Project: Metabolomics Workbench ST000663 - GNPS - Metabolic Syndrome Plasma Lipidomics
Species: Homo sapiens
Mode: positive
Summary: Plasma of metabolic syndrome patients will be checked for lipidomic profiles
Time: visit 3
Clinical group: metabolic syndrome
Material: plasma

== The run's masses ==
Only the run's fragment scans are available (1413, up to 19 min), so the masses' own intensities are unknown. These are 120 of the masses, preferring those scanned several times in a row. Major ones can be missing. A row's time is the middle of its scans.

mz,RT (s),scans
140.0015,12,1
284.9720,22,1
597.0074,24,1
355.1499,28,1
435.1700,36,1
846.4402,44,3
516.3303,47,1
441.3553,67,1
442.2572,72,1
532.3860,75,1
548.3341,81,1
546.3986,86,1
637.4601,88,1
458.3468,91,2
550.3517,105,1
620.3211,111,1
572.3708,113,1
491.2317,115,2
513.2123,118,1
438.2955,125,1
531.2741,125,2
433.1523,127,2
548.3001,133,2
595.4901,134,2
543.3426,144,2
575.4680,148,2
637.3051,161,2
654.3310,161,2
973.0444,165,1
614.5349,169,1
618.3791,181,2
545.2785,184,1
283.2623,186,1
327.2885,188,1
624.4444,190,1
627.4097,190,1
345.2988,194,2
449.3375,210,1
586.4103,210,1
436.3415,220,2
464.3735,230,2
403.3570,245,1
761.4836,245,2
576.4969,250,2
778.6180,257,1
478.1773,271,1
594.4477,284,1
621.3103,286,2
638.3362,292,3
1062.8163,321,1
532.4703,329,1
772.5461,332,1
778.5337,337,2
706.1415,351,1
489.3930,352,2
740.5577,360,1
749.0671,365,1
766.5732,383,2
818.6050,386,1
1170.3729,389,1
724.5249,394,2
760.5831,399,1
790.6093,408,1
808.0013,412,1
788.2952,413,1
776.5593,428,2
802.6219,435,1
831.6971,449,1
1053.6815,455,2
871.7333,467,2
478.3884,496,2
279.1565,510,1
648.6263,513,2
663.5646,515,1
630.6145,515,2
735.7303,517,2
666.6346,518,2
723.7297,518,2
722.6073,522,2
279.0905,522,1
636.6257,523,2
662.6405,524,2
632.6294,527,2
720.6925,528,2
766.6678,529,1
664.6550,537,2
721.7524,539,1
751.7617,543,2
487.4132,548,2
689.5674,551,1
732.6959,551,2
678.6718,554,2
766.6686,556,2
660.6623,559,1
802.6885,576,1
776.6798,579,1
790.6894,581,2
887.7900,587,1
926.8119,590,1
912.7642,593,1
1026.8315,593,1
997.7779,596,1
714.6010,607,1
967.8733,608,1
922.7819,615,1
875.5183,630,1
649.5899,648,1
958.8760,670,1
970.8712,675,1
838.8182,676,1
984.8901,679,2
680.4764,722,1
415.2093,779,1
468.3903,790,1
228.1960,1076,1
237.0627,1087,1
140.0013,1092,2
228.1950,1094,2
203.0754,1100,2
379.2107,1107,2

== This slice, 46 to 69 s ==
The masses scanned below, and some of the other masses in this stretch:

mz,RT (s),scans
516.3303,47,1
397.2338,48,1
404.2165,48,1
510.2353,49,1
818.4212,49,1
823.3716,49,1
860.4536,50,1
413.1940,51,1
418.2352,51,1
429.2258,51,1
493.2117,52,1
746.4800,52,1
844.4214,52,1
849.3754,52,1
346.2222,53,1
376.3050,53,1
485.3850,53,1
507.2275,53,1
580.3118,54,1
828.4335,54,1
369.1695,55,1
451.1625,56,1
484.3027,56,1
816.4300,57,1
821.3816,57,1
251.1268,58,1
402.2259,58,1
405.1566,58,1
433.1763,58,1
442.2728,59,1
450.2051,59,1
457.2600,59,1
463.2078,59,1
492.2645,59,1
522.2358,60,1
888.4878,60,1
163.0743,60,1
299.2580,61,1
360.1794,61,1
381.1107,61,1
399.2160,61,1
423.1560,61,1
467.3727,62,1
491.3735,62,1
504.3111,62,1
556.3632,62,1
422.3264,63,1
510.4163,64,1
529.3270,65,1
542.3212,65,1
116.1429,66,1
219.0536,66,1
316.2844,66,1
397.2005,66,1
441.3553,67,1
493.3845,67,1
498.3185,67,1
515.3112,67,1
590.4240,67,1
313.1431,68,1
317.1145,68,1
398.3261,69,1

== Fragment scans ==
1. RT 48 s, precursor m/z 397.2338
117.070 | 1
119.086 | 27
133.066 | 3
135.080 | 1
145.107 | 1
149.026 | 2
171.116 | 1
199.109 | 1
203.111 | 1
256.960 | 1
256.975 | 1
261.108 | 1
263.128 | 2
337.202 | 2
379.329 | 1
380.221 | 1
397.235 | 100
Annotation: Small ions: 119.086 C9H11+. Candidate ion formulas, none certain: C20H33N2O6+, score 0.11.

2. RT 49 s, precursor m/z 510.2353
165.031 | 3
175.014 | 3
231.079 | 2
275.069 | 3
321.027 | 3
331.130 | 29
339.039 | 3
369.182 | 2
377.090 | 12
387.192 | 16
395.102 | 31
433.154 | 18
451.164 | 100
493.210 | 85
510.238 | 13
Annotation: C22H42NO8P2+; most likely C22H38O8P2 as [M+NH4]+. No structure assigned. A better scan would help confirm this.
Assigned peaks: 395.102: C15H25O8P2+ | 433.154: C19H31O7P2+ | 451.164: C19H33O8P2+ (loss of C3H9N) | 493.210: C22H39O8P2+ (loss of NH3) | 510.238: precursor

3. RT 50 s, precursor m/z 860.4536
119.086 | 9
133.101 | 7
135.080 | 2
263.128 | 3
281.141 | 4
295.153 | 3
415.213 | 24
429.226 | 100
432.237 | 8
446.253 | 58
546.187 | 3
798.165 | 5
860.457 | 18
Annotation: Small ions: 133.101 C10H13+, 119.086 C9H11+.

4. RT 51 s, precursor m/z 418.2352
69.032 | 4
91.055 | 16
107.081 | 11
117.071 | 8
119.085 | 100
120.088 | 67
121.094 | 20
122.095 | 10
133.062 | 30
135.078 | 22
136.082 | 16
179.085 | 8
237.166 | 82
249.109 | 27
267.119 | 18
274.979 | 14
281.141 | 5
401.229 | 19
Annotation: Small ions: 117.071 C9H9+, 107.081 C3H11N2O2+, 91.055 C7H7+. Commonly read as 91.055 (benzyl or tropylium), though other structures fit.

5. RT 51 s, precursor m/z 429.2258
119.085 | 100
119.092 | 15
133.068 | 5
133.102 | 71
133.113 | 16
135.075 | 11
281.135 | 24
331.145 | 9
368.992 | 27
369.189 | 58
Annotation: Small ions: 133.102 C10H13+, 119.085 C9H11+.

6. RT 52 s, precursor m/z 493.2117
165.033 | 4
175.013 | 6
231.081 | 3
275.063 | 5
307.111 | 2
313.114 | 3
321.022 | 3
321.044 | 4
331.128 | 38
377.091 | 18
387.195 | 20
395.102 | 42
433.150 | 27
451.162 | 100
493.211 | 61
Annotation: Comes out with scan 2, and the two masses fit one molecule, C22H38O8P2, as [M+NH4]+ there and [M+H]+ here. So this ion is probably C22H39O8P2+.
Assigned peaks: 377.091: C15H23O7P2+ | 395.102: C15H25O8P2+ (loss of C7H14) | 451.162: C19H33O8P2+ (loss of C3H6) | 493.211: precursor

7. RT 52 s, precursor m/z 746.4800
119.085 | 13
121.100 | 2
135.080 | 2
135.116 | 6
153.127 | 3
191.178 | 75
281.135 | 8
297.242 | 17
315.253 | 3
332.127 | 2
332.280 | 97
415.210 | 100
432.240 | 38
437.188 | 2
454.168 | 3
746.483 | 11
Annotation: Small ions: 119.085 C9H11+. Candidate ion formulas, none certain: C42H68NO10+, score 0.35.

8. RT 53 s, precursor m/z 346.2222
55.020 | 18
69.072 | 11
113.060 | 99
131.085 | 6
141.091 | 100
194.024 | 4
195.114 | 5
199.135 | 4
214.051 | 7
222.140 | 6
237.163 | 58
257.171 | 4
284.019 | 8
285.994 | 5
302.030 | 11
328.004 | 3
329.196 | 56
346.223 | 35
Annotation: Neutral losses: NH3 to 329.196. Small ions: 131.085 C10H11+.

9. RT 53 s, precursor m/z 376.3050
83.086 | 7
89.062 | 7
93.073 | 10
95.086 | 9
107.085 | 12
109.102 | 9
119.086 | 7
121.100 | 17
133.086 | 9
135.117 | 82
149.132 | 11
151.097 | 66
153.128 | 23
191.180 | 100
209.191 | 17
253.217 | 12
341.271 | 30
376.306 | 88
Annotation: Tentative composition C20H42NO5+.
Assigned peaks: 83.086: C6H11+ | 95.086: C7H11+ | 107.085: C8H11+ | 109.102: C8H13+ | 119.086: C9H11+ | 121.100: C9H13+ | 135.117: C10H15+ | 149.132: C11H17+ | 151.097: C6H15O4+ | 153.128: C10H17O+ | 191.180: C14H23+ | 341.271: C20H37O4+ (loss of H2O + NH3) | 376.306: precursor

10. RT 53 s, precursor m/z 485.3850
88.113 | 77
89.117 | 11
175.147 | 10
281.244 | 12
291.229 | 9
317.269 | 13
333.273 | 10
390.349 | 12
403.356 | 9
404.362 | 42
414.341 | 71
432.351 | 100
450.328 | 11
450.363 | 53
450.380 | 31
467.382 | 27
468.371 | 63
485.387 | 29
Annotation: Small ions: 88.113 C5H14N+.

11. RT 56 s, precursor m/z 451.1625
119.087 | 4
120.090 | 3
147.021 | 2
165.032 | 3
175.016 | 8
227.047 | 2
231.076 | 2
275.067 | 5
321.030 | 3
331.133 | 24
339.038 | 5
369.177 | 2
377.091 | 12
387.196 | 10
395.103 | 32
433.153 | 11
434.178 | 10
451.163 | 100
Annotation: Neutral losses: H2O to 433.153, C4H8 to 395.103.

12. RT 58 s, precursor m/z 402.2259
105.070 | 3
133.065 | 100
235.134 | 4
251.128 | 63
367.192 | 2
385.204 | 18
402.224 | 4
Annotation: Tentative composition C23H32NO5+.
Assigned peaks: 133.065: C9H9O+ | 235.134: C14H19O3+ | 251.128: C14H19O4+ | 385.204: C23H29O5+ (loss of NH3) | 402.224: precursor

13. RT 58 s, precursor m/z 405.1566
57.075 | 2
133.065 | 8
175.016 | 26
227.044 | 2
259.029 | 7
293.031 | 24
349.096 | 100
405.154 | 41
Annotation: Neutral losses: C4H8 to 349.096. Candidate ion formulas, none certain: C21H26ClN2O4+, score 0.16.

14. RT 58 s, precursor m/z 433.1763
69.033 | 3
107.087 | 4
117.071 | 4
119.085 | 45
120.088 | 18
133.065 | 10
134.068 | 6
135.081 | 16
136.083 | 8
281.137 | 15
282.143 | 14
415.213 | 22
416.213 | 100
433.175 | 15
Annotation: Small ions: 135.081 C9H11O+, 119.085 C9H11+.

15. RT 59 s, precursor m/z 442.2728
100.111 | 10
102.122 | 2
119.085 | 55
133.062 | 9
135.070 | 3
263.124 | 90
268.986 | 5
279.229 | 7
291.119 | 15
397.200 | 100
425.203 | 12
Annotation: Small ions: 119.085 C9H11+, 100.111 C6H14N+.

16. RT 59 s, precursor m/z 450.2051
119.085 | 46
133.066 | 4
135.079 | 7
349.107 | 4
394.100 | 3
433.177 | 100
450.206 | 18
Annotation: Candidate ion formulas, none certain: C22H32N3O5S+, score 0.64; C22H29FN3O6+, score 0.14. If C22H32N3O5S+: assigned ions: 433.177 C22H29N2O5S+, 119.085 C9H11+.

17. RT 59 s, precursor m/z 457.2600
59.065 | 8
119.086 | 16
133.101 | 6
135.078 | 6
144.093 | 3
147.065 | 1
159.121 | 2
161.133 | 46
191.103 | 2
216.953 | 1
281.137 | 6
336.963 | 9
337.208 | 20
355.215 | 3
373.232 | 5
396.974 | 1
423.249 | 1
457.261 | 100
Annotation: Small ions: 161.133 C12H17+, 133.101 C10H13+, 119.086 C9H11+.

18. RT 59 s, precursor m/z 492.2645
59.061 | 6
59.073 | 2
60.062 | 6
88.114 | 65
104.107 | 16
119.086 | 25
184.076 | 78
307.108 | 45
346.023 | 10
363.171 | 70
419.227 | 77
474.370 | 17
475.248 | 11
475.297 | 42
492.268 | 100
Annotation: Small ions: 119.086 C9H11+, 104.107 C5H14NO+, 59.061 C2H7N2+. Commonly read as 104.107 (choline), though other structures fit.

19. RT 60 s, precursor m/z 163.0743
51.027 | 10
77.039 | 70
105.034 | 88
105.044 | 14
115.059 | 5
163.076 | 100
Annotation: Composition C10H11O2+; not identified further.
Assigned peaks: 77.039: C6H5+ (loss of C4H6O2) | 105.034: C7H5O+ (loss of C3H6O) | 163.076: precursor
Chance of each structure: Allyl benzoate, C=CCOC(=O)c1ccccc1 as [M+H]+ (0.30) | Benzoylacetone, CC(=O)CC(=O)c1ccccc1 as [M+H]+ (0.07) | cyclopropyl benzoate, O=C(OC1CC1)c1ccccc1 as [M+H]+ (0.04) | 3-hydroxypropyl benzoate, O=C(OCCCO)c1ccccc1 as [M+H-H2O]+ (0.03) | 2-hydroxypropyl benzoate, CC(O)COC(=O)c1ccccc1 as [M+H-H2O]+ (0.03) | not listed (0.53)

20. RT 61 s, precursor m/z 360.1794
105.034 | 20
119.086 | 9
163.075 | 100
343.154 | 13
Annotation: Tentatively Di(propylene glycol) dibenzoate, CC(COCC(C)OC(=O)c1ccccc1)OC(=O)c1ccccc1 or a related isomer (C20H22O5, [M+NH4]+). Likely class: Benzene and substituted derivatives.
Assigned peaks: 105.034: C7H5O+ | 119.086: C9H11+ | 163.075: C10H11O2+ | 343.154: C20H23O5+ (loss of NH3)
Chance of each structure for C20H22O5 [M+NH4]+: Di(propylene glycol) dibenzoate, CC(COCC(C)OC(=O)c1ccccc1)OC(=O)c1ccccc1 (0.50) | 2-(2-benzoyloxypropoxy)propyl benzoate, CC(COC(=O)c1ccccc1)OCC(C)OC(=O)c1ccccc1 (0.20) | 2-(1-benzoyloxypropan-2-yloxy)propyl benzoate, CC(COC(=O)c1ccccc1)OC(C)COC(=O)c1ccccc1 (0.11) | 3-(3-benzoyloxypropoxy)propyl benzoate, O=C(OCCCOCCCOC(=O)c1ccccc1)c1ccccc1 (0.05) | not listed (0.14)

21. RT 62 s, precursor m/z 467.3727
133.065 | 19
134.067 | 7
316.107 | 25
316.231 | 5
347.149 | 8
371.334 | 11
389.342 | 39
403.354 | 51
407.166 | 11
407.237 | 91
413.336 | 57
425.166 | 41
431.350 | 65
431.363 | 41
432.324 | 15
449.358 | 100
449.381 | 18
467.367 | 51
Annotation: Tentative composition C28H51O5+. A better scan would help confirm this.

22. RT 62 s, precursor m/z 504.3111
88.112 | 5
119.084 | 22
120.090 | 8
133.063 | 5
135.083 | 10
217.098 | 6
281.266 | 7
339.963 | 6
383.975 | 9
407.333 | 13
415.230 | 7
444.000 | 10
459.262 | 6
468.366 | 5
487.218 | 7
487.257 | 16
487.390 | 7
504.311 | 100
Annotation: Small ions: 88.112 C5H14N+.

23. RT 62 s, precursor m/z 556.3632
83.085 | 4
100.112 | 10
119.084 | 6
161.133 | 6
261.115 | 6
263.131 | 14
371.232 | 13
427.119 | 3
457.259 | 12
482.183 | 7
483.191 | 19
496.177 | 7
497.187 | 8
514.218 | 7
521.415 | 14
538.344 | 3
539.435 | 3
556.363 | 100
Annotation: Small ions: 161.133 C12H17+, 100.112 C6H14N+, 83.085 C6H11+.

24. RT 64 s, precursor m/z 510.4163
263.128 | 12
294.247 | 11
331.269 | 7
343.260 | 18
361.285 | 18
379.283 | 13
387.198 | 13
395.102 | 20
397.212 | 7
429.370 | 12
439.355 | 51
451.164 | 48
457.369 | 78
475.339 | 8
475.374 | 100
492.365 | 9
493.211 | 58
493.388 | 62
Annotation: Tentative composition C30H56NO5+. A better scan would help confirm this.

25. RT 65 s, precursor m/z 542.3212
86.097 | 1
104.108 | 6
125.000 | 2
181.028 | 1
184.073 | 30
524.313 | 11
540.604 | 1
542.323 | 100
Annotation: Fragments are those of a lysophosphatidylcholine. Mass fits LPC 20:5, C28H48NO7P, as [M+H]+.
Assigned peaks: 125.000: C2H6O4P+ | 184.073: C5H15NO4P+ | 524.313: C28H47NO6P+ (loss of H2O) | 542.323: precursor

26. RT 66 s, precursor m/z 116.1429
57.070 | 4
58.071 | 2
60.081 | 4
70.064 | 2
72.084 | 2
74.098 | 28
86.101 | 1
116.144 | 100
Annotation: Tentative composition C7H18N+. This spectrum alone may not be enough to confirm it.

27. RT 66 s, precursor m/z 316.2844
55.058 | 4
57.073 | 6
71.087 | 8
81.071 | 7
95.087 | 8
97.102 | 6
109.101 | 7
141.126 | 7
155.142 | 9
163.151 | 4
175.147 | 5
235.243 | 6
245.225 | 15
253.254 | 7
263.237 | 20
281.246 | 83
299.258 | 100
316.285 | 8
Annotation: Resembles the [M+NH4]+ spectrum of Nephromopsic acid (CCCCCCCCCCCCCC1OC(=O)C(C)C1C(=O)O, m/z 344.2795); the precursor differs by -CO. So [M+NH4]+ of C18H34O3. The formula is firmer than the structure.
Assigned peaks: 97.102: C7H13+ | 109.101: C8H13+ | 235.243: C17H31+ | 245.225: C18H29+ | 253.254: C17H33O+ (loss of CH5NO2) | 263.237: C18H31O+ (loss of 2 H2O + NH3) | 281.246: C18H33O2+ (loss of H2O + NH3) | 299.258: C18H35O3+ (loss of NH3) | 316.285: precursor

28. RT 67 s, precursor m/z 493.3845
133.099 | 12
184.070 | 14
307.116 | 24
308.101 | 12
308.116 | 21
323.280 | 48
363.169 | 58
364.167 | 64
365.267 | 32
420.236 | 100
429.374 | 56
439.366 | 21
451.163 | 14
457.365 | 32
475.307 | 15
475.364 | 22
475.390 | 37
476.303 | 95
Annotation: Tentative composition C30H53O5+. A better scan would help confirm this.

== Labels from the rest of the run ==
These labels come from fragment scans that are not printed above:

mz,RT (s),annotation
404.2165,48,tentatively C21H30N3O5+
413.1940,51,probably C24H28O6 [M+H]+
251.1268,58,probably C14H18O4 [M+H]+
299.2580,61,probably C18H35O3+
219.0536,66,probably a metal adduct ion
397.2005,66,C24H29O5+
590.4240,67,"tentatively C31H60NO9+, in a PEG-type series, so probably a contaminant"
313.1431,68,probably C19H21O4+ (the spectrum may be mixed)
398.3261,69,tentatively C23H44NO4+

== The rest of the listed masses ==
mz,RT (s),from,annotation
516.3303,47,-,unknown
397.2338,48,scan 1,unknown
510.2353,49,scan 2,probably C22H38O8P2 [M+NH4]+
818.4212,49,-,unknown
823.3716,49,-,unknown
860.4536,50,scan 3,unknown
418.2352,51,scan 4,unknown
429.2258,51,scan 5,unknown
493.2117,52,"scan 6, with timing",probably [M+H]+ of the molecule that gives 510.2353 (C22H38O8P2)
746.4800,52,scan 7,unknown
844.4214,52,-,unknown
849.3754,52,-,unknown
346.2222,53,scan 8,unknown
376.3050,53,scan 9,tentatively C20H42NO5+
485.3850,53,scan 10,unknown
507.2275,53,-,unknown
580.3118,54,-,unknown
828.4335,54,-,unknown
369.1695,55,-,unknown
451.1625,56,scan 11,unknown
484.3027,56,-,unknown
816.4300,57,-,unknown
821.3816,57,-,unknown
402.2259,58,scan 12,tentatively C23H32NO5+
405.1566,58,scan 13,unknown
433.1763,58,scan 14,unknown
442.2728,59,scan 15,unknown
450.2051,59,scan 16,unknown
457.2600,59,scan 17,unknown
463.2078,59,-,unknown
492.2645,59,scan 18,unknown
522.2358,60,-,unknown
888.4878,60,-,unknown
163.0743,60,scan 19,C10H11O2+
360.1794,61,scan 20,"tentatively Di(propylene glycol) dibenzoate or an isomer, C20H22O5 [M+NH4]+, usually a lab contaminant"
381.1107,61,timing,"probably [M+K]+ of the molecule that gives 360.1794 (tentatively Di(propylene glycol) dibenzoate or an isomer), usually a lab contaminant"
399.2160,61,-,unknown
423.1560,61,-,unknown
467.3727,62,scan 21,tentatively C28H51O5+
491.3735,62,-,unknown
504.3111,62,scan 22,unknown
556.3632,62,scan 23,unknown
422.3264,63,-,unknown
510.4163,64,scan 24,tentatively C30H56NO5+
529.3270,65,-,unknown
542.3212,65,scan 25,"LPC 20:5, C28H48NO7P [M+H]+"
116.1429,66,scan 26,tentatively C7H18N+
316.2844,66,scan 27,probably C18H34O3 [M+NH4]+
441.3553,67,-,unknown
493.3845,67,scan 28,tentatively C30H53O5+
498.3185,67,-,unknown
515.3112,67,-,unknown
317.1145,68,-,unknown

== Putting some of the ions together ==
- At 49 s, 2 masses probably come from one molecule, C22H38O8P2: 510.2353 [M+NH4]+ and 493.2117 [M+H]+.
- At 61 s, 2 masses probably come from one molecule, tentatively Di(propylene glycol) dibenzoate or an isomer (C20H22O5), usually a lab contaminant: 360.1794 [M+NH4]+ and 381.1107 [M+K]+.